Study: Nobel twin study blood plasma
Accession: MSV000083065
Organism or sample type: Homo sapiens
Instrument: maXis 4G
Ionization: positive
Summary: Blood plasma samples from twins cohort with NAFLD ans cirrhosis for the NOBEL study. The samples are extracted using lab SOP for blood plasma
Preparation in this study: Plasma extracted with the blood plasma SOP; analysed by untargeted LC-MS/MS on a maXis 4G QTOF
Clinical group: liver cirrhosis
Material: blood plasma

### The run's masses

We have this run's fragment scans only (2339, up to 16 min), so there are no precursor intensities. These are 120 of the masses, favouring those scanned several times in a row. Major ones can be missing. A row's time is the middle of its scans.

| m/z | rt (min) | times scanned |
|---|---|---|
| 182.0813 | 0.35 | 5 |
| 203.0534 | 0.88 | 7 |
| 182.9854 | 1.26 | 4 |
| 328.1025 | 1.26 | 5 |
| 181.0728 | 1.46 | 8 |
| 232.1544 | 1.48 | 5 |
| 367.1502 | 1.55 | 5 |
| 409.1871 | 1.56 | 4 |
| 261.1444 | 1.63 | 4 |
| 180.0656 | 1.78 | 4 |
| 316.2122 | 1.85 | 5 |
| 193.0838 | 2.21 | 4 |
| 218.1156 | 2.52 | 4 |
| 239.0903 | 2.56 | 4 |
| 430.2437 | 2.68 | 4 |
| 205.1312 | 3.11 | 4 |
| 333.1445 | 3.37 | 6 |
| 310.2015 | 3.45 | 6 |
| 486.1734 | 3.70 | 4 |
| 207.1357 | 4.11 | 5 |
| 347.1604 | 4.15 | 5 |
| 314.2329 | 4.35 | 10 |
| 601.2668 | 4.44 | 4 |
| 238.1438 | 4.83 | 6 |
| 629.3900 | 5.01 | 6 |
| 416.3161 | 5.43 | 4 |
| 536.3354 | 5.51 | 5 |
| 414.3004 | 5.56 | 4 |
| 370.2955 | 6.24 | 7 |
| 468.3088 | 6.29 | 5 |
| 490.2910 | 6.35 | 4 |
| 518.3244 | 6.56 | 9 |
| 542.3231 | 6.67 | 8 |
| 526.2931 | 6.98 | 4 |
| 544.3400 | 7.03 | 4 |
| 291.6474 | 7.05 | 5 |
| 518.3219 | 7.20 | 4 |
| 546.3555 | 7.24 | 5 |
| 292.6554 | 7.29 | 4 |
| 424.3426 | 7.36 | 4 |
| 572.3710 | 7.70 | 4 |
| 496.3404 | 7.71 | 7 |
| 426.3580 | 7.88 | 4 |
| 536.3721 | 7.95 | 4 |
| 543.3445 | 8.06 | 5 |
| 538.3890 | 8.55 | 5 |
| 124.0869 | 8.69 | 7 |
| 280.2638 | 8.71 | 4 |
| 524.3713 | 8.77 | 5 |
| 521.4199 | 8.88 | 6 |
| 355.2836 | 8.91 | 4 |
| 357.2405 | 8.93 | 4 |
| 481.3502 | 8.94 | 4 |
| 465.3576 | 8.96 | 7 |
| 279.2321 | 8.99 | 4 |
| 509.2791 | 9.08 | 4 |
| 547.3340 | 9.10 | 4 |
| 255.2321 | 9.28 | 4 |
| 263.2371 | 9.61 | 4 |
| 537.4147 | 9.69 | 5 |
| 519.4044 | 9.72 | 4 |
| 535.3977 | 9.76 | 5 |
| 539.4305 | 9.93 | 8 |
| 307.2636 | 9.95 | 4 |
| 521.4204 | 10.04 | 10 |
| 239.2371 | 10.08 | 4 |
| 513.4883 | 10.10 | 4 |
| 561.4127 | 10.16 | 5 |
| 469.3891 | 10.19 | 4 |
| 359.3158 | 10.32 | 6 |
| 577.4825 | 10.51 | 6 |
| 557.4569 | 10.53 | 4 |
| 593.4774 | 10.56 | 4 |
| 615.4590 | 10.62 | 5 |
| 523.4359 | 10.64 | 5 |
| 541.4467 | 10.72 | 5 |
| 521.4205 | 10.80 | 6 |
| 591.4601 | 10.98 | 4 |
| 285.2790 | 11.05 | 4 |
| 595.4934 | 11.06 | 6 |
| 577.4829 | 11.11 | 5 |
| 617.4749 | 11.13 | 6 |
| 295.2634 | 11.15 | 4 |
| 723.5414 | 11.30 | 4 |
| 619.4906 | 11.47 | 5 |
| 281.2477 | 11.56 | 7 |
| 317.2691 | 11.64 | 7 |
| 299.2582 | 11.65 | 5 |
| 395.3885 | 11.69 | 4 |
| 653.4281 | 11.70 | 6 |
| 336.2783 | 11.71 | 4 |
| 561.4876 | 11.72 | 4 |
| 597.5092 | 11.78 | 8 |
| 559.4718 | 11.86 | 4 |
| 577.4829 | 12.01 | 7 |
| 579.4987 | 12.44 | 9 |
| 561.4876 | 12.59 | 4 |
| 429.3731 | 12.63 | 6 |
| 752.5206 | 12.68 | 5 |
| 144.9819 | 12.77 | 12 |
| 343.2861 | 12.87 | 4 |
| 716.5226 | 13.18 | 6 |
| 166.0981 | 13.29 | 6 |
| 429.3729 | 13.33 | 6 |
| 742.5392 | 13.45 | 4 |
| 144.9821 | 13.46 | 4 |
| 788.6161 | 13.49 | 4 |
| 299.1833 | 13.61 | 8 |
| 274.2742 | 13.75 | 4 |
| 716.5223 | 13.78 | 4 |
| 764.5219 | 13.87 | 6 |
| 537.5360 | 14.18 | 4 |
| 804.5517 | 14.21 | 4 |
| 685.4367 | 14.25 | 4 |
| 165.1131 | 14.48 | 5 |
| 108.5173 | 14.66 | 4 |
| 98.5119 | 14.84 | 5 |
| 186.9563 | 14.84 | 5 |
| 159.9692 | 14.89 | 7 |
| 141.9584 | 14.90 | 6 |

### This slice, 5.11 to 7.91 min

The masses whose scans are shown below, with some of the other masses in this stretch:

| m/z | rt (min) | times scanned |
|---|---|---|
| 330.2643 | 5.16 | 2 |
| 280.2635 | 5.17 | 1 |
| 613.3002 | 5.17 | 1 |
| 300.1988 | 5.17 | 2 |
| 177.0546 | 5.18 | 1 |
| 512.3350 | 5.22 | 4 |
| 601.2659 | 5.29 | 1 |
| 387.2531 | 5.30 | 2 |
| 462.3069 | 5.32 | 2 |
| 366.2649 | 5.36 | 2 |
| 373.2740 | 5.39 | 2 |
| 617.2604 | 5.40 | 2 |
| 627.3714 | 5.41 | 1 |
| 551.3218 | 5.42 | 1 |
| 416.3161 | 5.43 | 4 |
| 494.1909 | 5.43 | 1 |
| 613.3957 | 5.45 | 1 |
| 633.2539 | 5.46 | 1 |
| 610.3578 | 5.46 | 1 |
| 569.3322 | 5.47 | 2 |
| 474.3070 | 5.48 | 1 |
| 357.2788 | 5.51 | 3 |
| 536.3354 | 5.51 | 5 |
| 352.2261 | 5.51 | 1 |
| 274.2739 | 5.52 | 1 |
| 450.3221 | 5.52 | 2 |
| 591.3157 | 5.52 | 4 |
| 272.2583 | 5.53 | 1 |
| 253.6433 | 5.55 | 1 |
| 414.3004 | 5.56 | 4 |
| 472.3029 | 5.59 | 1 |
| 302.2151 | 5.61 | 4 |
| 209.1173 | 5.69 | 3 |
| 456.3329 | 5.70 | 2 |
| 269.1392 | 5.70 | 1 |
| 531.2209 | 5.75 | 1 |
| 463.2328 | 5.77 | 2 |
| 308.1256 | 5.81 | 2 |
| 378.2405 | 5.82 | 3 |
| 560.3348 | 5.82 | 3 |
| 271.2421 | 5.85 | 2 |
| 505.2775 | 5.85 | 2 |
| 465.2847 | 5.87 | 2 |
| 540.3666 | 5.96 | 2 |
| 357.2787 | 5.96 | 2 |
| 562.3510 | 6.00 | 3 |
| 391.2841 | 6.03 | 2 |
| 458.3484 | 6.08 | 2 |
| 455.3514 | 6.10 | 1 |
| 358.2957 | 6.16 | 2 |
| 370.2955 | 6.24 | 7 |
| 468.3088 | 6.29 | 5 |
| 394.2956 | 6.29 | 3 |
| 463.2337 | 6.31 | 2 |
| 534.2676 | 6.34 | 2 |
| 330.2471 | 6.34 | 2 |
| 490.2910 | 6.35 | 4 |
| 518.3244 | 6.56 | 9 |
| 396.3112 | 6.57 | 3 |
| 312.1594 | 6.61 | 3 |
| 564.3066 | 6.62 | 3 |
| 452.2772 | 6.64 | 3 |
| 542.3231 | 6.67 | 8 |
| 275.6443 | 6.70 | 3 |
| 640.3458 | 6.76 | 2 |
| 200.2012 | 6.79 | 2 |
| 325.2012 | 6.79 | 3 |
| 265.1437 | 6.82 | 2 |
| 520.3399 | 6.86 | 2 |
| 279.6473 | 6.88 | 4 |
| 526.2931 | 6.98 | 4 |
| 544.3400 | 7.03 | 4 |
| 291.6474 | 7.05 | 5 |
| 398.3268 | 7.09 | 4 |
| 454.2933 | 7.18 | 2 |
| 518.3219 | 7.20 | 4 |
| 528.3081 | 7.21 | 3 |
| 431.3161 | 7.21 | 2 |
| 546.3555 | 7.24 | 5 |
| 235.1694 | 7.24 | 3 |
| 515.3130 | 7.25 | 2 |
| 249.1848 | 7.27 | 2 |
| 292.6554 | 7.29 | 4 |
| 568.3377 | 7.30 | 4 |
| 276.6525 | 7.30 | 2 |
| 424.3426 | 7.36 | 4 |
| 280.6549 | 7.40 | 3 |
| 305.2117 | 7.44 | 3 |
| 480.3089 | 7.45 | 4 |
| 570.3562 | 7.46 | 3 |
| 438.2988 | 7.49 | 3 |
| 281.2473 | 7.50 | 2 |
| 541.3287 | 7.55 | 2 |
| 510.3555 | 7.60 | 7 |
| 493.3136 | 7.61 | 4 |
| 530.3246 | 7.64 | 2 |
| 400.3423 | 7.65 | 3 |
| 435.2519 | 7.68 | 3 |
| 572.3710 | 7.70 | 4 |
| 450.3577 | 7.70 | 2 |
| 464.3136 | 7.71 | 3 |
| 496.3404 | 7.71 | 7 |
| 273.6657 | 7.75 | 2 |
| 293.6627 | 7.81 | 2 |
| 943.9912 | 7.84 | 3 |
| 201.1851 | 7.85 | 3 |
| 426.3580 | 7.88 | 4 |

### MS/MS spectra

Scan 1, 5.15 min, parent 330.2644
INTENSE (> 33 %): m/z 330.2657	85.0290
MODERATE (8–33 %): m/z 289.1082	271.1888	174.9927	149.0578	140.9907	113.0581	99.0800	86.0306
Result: Tentative composition C18H36NO4+.

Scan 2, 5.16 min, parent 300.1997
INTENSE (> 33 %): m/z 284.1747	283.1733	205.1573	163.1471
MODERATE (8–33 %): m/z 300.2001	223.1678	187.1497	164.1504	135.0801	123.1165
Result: Tentative composition C16H30NO2S+. A better scan would help confirm this. (p = 0.88).
Annotated peaks:
  m/z 123.1165 C9H15+ loss of C7H15NO2S
  m/z 135.0801 C9H11O+
  m/z 163.1471 C12H19+ loss of C4H11NO2S
  m/z 283.1733 C16H27O2S+ loss of NH3
  m/z 300.2001 C16H30NO2S+ precursor

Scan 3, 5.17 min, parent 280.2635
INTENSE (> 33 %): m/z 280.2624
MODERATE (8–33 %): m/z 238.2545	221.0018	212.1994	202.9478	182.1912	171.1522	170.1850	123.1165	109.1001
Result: Tentative composition C18H34NO+.

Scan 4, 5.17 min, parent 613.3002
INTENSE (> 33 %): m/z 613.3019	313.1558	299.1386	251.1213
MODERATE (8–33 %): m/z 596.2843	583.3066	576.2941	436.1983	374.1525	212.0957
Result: Ion formula C35H41N4O6+; adduct and structure open. A better scan would help confirm this.

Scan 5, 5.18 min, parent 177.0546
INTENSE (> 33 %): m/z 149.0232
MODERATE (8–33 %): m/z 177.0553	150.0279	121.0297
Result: Ion formula C10H9O3+; adduct and structure open. A better scan would help confirm this. (p = 0.98).
Annotated peaks:
  m/z 149.0232 C8H5O3+ loss of C2H4
  m/z 177.0553 C10H9O3+ precursor
Structure candidates for C10H10O4 [M+H-H2O]+, most likely first:
  Monoethyl phthalate, CCOC(=O)c1ccccc1C(=O)O 0.32
  something else 0.68

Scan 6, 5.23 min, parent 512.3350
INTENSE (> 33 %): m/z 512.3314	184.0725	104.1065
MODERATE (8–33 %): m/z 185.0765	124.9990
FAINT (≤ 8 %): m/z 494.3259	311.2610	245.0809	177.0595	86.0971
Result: A weak lead: LPC 16:0;O, C24H50NO8P, [M+H]+. (p = 0.93).
Annotated peaks:
  m/z 86.0971 C5H12N+
  m/z 104.1065 C5H14NO+
  m/z 124.9990 C2H6O4P+
  m/z 184.0725 C5H15NO4P+
  m/z 494.3259 C24H49NO7P+ loss of H2O
  m/z 512.3314 C24H51NO8P+ precursor

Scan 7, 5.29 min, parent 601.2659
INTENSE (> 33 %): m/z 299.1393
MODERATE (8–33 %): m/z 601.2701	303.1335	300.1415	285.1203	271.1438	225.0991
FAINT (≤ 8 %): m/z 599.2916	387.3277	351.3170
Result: Likely formula C33H36N4O7 ([M+H]+, ion C33H37N4O7+). (p = 0.88). Class: Tetrapyrroles and derivatives.
Annotated peaks:
  m/z 225.0991 C11H15NO4+•
  m/z 271.1438 C16H19N2O2+
  m/z 299.1393 C17H19N2O3+
  m/z 303.1335 C16H19N2O4+
  m/z 601.2701 C33H37N4O7+ precursor

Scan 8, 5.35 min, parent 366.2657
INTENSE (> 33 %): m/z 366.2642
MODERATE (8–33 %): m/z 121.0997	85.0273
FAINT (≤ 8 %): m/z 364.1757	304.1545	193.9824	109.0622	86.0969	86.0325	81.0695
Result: Tentative composition C21H36NO4+. A better scan would help confirm this.

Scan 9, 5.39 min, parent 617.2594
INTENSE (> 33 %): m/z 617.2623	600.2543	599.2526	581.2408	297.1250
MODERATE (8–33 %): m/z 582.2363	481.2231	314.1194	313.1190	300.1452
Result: Tentative composition C33H37N4O8+. A better scan would help confirm this.

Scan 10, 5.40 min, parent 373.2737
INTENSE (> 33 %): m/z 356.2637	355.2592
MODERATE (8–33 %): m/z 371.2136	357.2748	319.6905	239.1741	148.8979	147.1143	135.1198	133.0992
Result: Tentative composition C24H37O3+. Much of the strong signal is not assigned to this ion.

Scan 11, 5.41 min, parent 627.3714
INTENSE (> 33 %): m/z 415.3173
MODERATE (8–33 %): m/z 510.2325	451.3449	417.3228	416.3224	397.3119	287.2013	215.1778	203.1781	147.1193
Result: Tentative composition C33H55O11+. A better scan would help confirm this.

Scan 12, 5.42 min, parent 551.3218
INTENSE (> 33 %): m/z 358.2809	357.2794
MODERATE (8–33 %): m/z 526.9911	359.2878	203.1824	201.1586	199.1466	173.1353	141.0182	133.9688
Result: Ion formula C30H47O9+; adduct and structure open. A better scan would help confirm this. Much of the strong signal is not assigned to this ion.

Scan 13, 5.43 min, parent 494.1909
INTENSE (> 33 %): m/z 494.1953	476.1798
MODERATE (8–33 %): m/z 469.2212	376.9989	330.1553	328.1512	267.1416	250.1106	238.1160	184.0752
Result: Precursor loses H2O to 476.1798.

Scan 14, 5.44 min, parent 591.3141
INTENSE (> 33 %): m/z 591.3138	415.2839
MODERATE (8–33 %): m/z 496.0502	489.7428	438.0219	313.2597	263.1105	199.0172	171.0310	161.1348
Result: Tentative composition C30H48NaO10+.

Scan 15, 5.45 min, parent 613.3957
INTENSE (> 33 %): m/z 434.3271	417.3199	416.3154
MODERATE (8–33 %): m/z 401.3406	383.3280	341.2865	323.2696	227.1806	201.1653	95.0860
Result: Tentative composition C33H57O10+. A better scan would help confirm this.

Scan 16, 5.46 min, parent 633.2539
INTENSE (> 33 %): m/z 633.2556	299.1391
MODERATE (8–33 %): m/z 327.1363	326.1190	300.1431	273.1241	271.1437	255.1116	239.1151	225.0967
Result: Tentative composition C33H37N4O9+. The call may need more than this one scan. (p = 0.65).
Annotated peaks:
  m/z 225.0967 C8H17O7+
  m/z 239.1151 C12H17NO4+•
  m/z 255.1116 C15H15N2O2+
  m/z 271.1437 C16H19N2O2+
  m/z 273.1241 C15H17N2O3+
  m/z 299.1391 C17H19N2O3+
  m/z 326.1190 C10H20N3O9+
  m/z 327.1363 C21H17N3O+•
  m/z 633.2556 C33H37N4O9+ precursor

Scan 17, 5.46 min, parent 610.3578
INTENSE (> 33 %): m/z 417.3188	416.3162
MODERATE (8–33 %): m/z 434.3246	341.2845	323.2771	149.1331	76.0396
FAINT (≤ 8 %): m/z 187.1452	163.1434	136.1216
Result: Likely formula C32H51NO10 ([M+H]+, ion C32H52NO10+). (p = 0.80).
Annotated peaks:
  m/z 76.0396 C2H6NO2+
  m/z 149.1331 C11H17+
  m/z 341.2845 C24H37O+
  m/z 416.3162 C26H42NO3+ loss of C6H10O7
  m/z 434.3246 C26H44NO4+ loss of C6H8O6
Structure candidates for C32H51NO10 [M+H]+, most likely first:
  CC(CCC(=O)NCC(=O)O)C1CCC2C3CCC4CC(OC5OC(C(=O)O)C(O)C(O)C5O)CCC4(C)C3CCC12C 0.38
  something else 0.62

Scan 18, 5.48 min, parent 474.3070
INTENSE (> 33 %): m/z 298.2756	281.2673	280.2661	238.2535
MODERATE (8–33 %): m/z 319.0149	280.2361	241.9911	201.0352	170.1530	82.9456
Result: Tentative composition C24H44NO8+.

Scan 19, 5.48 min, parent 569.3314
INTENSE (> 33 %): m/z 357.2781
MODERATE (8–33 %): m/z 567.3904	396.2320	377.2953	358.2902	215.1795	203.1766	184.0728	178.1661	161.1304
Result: Ion formula C30H49O10+; adduct and structure open. (p = 0.96). Class: Steroids and steroid derivatives. A better scan would help confirm this.
Annotated peaks:
  m/z 215.1795 C16H23+
  m/z 357.2781 C24H37O2+
Structure candidates for C30H48O10 [M+H]+, most likely first:
  hyodeoxycholate 6-O-(beta-glucuronate), CC(CCC(=O)O)C1CCC2C3CC(OC4OC(C(=O)O)C(O)C(O)C4O)C4CC(O)CCC4(C)C3CCC12C 0.08
  deoxycholoyl-24-O-(beta-glucuronate), CC(CCC(=O)OC1OC(C(=O)O)C(O)C(O)C1O)C1CCC2C3CCC4CC(O)CCC4(C)C3CC(O)C12C 0.06
  something else 0.86

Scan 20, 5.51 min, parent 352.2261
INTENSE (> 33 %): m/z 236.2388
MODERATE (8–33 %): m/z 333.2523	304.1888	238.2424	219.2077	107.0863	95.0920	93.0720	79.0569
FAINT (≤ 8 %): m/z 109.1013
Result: Tentative composition C16H35NO5P+. Much of the strong signal is not assigned to this ion.

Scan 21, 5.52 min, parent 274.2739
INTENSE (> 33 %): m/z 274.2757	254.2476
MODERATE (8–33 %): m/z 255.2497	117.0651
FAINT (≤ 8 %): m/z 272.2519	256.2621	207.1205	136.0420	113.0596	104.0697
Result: Precursor loses H2O to 256.2621.

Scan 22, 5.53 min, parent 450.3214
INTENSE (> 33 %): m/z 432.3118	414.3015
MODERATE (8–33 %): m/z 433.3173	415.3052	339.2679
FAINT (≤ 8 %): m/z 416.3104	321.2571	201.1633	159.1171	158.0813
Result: Level 2: Glycoursodeoxycholic acid | C26H43NO5 | [M+H]+ | CC(CCC(=O)NCC(=O)O)C1CCC2C3C(O)CC4CC(O)CCC4(C)C3CCC12C. (Steroids and steroid derivatives).
Annotated peaks:
  m/z 158.0813 C7H12NO3+
  m/z 201.1633 C15H21+
  m/z 321.2571 C24H33+
  m/z 339.2679 C24H35O+
  m/z 414.3015 C26H40NO3+ loss of 2 H2O
  m/z 432.3118 C26H42NO4+ loss of H2O

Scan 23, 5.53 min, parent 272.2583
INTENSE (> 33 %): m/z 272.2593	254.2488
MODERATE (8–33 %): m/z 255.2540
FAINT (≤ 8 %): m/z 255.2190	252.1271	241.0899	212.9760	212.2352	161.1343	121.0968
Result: Likely formula C16H33NO2 ([M+H]+, ion C16H34NO2+). A better scan would help confirm this. (p = 0.92).
Annotated peaks:
  m/z 254.2488 C16H32NO+ loss of H2O
  m/z 272.2593 C16H34NO2+ precursor

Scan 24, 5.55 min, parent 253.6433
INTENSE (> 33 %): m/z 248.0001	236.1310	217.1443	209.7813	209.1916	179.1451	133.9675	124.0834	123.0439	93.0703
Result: Unknown.

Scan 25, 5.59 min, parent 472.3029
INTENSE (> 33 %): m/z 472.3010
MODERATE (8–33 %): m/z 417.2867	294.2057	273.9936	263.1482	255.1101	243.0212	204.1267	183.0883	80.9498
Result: Comes out with scan 22, and together they fit one molecule, C26H43NO5, as [M+H]+ there and [M+Na]+ here. That would make the ion C26H43NNaO5+.

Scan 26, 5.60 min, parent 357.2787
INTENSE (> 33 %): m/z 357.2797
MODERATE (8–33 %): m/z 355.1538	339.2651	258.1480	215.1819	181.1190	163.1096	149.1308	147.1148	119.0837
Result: Tentative composition C24H37O2+. Much of the strong signal is not assigned to this ion.

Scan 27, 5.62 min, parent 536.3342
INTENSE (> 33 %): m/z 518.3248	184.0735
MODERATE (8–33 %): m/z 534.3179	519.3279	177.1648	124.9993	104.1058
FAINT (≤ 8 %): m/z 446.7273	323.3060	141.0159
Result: Likely formula C26H50NO8P ([M+H]+, ion C26H51NO8P+). A better scan would help confirm this. (p = 0.72).
Annotated peaks:
  m/z 124.9993 C2H6O4P+
  m/z 184.0735 C5H15NO4P+
  m/z 518.3248 C26H49NO7P+ loss of H2O

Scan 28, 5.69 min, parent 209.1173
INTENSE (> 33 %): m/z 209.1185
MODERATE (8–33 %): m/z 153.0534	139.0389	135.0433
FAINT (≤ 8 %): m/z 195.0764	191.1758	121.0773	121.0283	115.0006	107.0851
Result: Likely formula C12H16O3 ([M+H]+, ion C12H17O3+). (p = 0.79).
Annotated peaks:
  m/z 107.0851 C8H11+ loss of C4H6O3
  m/z 121.0283 C7H5O2+ loss of C5H12O
  m/z 135.0433 C8H7O2+ loss of C4H10O
  m/z 139.0389 C7H7O3+ loss of C5H10
  m/z 209.1185 C12H17O3+ precursor

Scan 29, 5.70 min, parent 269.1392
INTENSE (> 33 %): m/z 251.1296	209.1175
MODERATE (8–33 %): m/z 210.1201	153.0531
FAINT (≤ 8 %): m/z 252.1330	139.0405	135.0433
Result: Likely formula C14H20O5 ([M+H]+, ion C14H21O5+). A better scan would help confirm this. (p = 0.90).
Annotated peaks:
  m/z 209.1175 C12H17O3+ loss of C2H4O2

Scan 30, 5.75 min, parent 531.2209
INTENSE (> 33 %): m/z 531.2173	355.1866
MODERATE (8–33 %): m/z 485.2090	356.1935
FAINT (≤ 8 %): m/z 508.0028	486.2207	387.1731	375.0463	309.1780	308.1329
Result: Tentative composition C26H36NaO10+. A better scan would help confirm this. (p = 0.80).
Annotated peaks:
  m/z 355.1866 C20H28NaO4+ loss of C6H8O6
  m/z 486.2207 C25H35NaO8+•
  m/z 531.2173 C26H36NaO10+ precursor

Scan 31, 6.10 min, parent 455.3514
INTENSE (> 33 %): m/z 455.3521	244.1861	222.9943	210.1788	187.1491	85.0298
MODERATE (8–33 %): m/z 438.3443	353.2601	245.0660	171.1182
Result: Tentative composition C30H47O3+. Much of the strong signal is not assigned to this ion.

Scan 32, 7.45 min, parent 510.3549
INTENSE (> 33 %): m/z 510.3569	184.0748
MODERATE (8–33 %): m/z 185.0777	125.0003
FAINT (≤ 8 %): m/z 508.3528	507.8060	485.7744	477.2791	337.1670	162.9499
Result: Likely formula C25H52NO7P ([M+H]+, ion C25H53NO7P+). (p = 0.83).
Annotated peaks:
  m/z 125.0003 C2H6O4P+
  m/z 184.0748 C12H10NO+
  m/z 510.3569 C25H53NO7P+ precursor

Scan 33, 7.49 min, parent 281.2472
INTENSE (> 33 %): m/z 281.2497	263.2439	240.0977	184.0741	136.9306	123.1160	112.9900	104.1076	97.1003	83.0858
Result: Small ions: 83.0858 C6H11+.

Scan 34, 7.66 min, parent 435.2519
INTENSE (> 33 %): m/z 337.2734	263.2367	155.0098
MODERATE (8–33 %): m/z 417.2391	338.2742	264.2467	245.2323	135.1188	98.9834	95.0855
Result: A weak lead: LPA 18:2, C21H39O7P, [M+H]+. (p = 0.52).
Annotated peaks:
  m/z 95.0855 C7H11+
  m/z 98.9834 H4O4P+
  m/z 155.0098 C3H8O5P+
  m/z 263.2367 C18H31O+ loss of C3H9O6P
  m/z 337.2734 C21H37O3+ loss of H3PO4
  m/z 417.2391 C21H38O6P+ loss of H2O

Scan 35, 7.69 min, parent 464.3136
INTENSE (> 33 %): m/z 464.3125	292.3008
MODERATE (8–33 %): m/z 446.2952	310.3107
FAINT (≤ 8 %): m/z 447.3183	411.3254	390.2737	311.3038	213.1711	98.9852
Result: A weak lead: LPE O-18:2, C23H46NO6P, [M+H]+.

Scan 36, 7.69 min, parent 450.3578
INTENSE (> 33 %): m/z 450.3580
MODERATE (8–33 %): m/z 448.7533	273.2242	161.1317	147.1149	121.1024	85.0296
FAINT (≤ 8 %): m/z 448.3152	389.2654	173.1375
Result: Tentative composition C27H48NO4+.

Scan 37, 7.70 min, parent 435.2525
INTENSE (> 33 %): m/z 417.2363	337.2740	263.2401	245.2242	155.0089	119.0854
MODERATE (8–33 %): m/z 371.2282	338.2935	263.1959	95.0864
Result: Small ions: 119.0854 C9H11+.

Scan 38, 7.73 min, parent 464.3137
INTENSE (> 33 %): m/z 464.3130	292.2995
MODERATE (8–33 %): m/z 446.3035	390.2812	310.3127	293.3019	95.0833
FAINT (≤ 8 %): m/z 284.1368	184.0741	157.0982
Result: A weak lead: LPE O-18:2, C23H46NO6P, [M+H]+.

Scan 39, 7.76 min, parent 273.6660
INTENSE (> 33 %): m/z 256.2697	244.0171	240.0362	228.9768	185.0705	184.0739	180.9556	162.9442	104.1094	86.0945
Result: Reads as inorganic or metal-containing ion. A better scan would help confirm this. (p = 0.74)

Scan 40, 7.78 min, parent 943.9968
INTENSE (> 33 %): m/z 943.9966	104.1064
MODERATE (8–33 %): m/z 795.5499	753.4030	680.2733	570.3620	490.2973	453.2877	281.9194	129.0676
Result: Small ions: 104.1064 C5H14NO+. Often a marker: 104.1064 (choline); isomers are possible.

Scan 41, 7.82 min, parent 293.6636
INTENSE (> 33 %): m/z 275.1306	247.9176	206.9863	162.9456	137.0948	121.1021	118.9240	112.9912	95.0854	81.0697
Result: Small ions: 81.0697 C6H9+.

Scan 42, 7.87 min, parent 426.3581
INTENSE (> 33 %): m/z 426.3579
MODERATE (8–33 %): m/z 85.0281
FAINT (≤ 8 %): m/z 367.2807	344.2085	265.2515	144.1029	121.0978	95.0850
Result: Ion formula C25H48NO4+; adduct and structure open. (p = 0.98). Class: Fatty Acyls. A better scan would help confirm this.
Annotated peaks:
  m/z 85.0281 C4H5O2+
  m/z 426.3579 C25H48NO4+ precursor

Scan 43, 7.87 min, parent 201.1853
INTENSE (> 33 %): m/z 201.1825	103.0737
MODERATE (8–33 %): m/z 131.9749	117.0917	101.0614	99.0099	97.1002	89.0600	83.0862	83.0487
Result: Small ions: 89.0600 C4H9O2+, 83.0862 C6H11+. Often a marker: 89.0600 (polyethylene glycol unit); isomers are possible.

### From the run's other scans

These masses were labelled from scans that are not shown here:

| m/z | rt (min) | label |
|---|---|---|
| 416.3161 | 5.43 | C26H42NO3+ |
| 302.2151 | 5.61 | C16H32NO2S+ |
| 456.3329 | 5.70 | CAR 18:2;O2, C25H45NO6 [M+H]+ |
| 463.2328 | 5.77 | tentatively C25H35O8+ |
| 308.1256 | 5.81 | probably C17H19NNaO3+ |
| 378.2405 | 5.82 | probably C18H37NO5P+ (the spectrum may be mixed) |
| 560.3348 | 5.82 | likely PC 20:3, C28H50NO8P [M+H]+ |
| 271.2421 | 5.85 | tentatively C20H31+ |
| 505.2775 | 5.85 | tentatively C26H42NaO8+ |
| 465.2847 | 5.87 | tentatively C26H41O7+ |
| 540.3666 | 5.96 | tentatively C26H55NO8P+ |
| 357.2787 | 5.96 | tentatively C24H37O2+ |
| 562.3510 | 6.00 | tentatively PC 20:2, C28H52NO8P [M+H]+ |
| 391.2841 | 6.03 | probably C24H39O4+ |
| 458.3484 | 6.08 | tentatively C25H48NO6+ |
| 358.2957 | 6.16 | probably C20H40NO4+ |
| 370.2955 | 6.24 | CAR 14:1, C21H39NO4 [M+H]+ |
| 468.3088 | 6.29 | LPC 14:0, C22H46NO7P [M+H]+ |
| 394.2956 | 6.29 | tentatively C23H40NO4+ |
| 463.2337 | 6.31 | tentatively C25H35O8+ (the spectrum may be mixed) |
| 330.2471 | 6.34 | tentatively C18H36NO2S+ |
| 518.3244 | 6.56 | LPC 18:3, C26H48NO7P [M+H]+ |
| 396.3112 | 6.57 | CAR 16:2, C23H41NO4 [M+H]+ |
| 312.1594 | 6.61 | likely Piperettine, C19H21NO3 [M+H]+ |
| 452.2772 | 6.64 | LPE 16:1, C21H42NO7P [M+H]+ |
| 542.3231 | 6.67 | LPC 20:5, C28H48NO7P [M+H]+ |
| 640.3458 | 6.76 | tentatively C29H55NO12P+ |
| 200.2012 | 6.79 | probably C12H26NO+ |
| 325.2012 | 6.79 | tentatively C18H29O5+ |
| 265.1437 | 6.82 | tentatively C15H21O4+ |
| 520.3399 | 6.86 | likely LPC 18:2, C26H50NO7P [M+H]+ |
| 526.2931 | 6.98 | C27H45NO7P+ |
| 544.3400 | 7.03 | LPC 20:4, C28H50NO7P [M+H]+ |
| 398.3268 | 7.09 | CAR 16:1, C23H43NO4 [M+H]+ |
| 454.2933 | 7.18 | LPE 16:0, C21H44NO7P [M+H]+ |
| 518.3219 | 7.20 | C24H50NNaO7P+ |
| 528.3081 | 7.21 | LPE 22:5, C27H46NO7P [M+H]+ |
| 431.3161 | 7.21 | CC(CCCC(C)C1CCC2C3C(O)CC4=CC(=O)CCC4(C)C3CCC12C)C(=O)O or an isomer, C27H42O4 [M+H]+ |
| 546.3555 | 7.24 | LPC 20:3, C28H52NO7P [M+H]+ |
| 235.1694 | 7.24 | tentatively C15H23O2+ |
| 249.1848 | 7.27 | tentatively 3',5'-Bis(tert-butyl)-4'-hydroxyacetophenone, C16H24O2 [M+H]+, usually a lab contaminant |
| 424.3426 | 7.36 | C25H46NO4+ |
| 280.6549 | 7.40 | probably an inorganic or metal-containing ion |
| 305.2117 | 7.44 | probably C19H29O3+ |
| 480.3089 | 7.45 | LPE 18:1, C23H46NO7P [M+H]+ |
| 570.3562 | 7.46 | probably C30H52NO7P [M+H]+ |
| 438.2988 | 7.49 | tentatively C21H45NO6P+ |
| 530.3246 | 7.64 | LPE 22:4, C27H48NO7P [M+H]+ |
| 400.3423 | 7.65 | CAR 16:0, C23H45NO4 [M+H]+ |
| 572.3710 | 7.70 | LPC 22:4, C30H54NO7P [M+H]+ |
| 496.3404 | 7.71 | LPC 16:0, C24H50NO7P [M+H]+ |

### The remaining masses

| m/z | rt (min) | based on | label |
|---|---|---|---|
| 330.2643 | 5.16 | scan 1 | tentatively C18H36NO4+ |
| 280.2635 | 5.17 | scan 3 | tentatively C18H34NO+ |
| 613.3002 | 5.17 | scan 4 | probably C35H41N4O6+ |
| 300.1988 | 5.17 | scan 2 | tentatively C16H30NO2S+ |
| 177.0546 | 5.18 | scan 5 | probably C10H9O3+ |
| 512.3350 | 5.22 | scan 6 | tentatively LPC 16:0;O, C24H50NO8P [M+H]+ |
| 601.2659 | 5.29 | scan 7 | probably C33H36N4O7 [M+H]+ |
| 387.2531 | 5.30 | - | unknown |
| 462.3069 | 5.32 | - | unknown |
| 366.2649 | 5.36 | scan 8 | tentatively C21H36NO4+ |
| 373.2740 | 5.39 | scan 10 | tentatively C24H37O3+ (the spectrum may be mixed) |
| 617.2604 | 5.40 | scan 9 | tentatively C33H37N4O8+ |
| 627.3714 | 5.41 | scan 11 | tentatively C33H55O11+ |
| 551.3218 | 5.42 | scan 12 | probably C30H47O9+ (the spectrum may be mixed) |
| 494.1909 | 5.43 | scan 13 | unknown |
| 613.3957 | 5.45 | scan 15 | tentatively C33H57O10+ |
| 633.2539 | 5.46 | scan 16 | tentatively C33H37N4O9+ |
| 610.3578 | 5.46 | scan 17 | probably C32H51NO10 [M+H]+ |
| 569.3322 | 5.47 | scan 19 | probably C30H49O10+ |
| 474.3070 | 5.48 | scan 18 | tentatively C24H44NO8+ |
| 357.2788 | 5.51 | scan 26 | tentatively C24H37O2+ (the spectrum may be mixed) |
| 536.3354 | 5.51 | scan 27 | probably C26H50NO8P [M+H]+ |
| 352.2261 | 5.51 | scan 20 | tentatively C16H35NO5P+ (the spectrum may be mixed) |
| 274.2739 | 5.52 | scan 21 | unknown |
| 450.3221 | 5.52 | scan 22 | putatively Glycoursodeoxycholic acid, C26H43NO5 [M+H]+ |
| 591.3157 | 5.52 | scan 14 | tentatively C30H48NaO10+ |
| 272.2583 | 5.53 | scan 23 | probably C16H33NO2 [M+H]+ |
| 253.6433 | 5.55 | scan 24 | unknown |
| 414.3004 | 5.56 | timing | probably [M+H-2H2O]+ of the molecule that gives 450.3221 (putatively Glycoursodeoxycholic acid) |
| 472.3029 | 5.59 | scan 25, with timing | probably [M+Na]+ of the molecule that gives 450.3221 (putatively Glycoursodeoxycholic acid) |
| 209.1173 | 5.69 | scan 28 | probably C12H16O3 [M+H]+ |
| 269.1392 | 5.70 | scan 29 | probably C14H20O5 [M+H]+ |
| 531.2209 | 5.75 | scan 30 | tentatively C26H36NaO10+ |
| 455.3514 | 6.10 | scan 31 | tentatively C30H47O3+ (the spectrum may be mixed) |
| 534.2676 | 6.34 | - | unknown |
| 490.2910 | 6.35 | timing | probably [M+Na]+ of the molecule that gives 468.3088 (LPC 14:0) |
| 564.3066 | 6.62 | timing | probably [M+Na]+ of the molecule that gives 542.3231 (LPC 20:5) |
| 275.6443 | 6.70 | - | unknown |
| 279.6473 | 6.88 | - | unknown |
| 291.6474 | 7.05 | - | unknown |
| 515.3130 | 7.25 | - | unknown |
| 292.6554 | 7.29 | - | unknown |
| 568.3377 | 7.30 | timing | probably [M+Na]+ of the molecule that gives 546.3555 (LPC 20:3) |
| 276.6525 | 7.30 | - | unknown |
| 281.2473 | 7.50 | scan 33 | unknown |
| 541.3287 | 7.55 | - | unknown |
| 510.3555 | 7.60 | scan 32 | probably C25H52NO7P [M+H]+ |
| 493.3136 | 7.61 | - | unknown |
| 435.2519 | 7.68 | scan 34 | tentatively LPA 18:2, C21H39O7P [M+H]+ |
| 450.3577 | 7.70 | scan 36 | tentatively C27H48NO4+ |
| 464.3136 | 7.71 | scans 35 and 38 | tentatively LPE O-18:2, C23H46NO6P [M+H]+ |
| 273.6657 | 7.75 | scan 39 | probably an inorganic or metal-containing ion |
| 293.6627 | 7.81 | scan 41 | unknown |
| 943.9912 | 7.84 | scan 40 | unknown |
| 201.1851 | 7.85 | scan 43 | unknown |
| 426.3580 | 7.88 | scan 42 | probably C25H48NO4+ |

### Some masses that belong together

- At 5.52 min, 3 masses probably come from one molecule, putatively Glycoursodeoxycholic acid (C26H43NO5): 450.3221 [M+H]+, 472.3029 [M+Na]+ and 414.3004 [M+H-2H2O]+.
- At 6.29 min, 2 masses probably come from one molecule, LPC 14:0 (C22H46NO7P): 468.3088 [M+H]+ and 490.2910 [M+Na]+.
- At 6.67 min, 2 masses probably come from one molecule, LPC 20:5 (C28H48NO7P): 542.3231 [M+H]+ and 564.3066 [M+Na]+.
- At 7.24 min, 2 masses probably come from one molecule, LPC 20:3 (C28H52NO7P): 546.3555 [M+H]+ and 568.3377 [M+Na]+.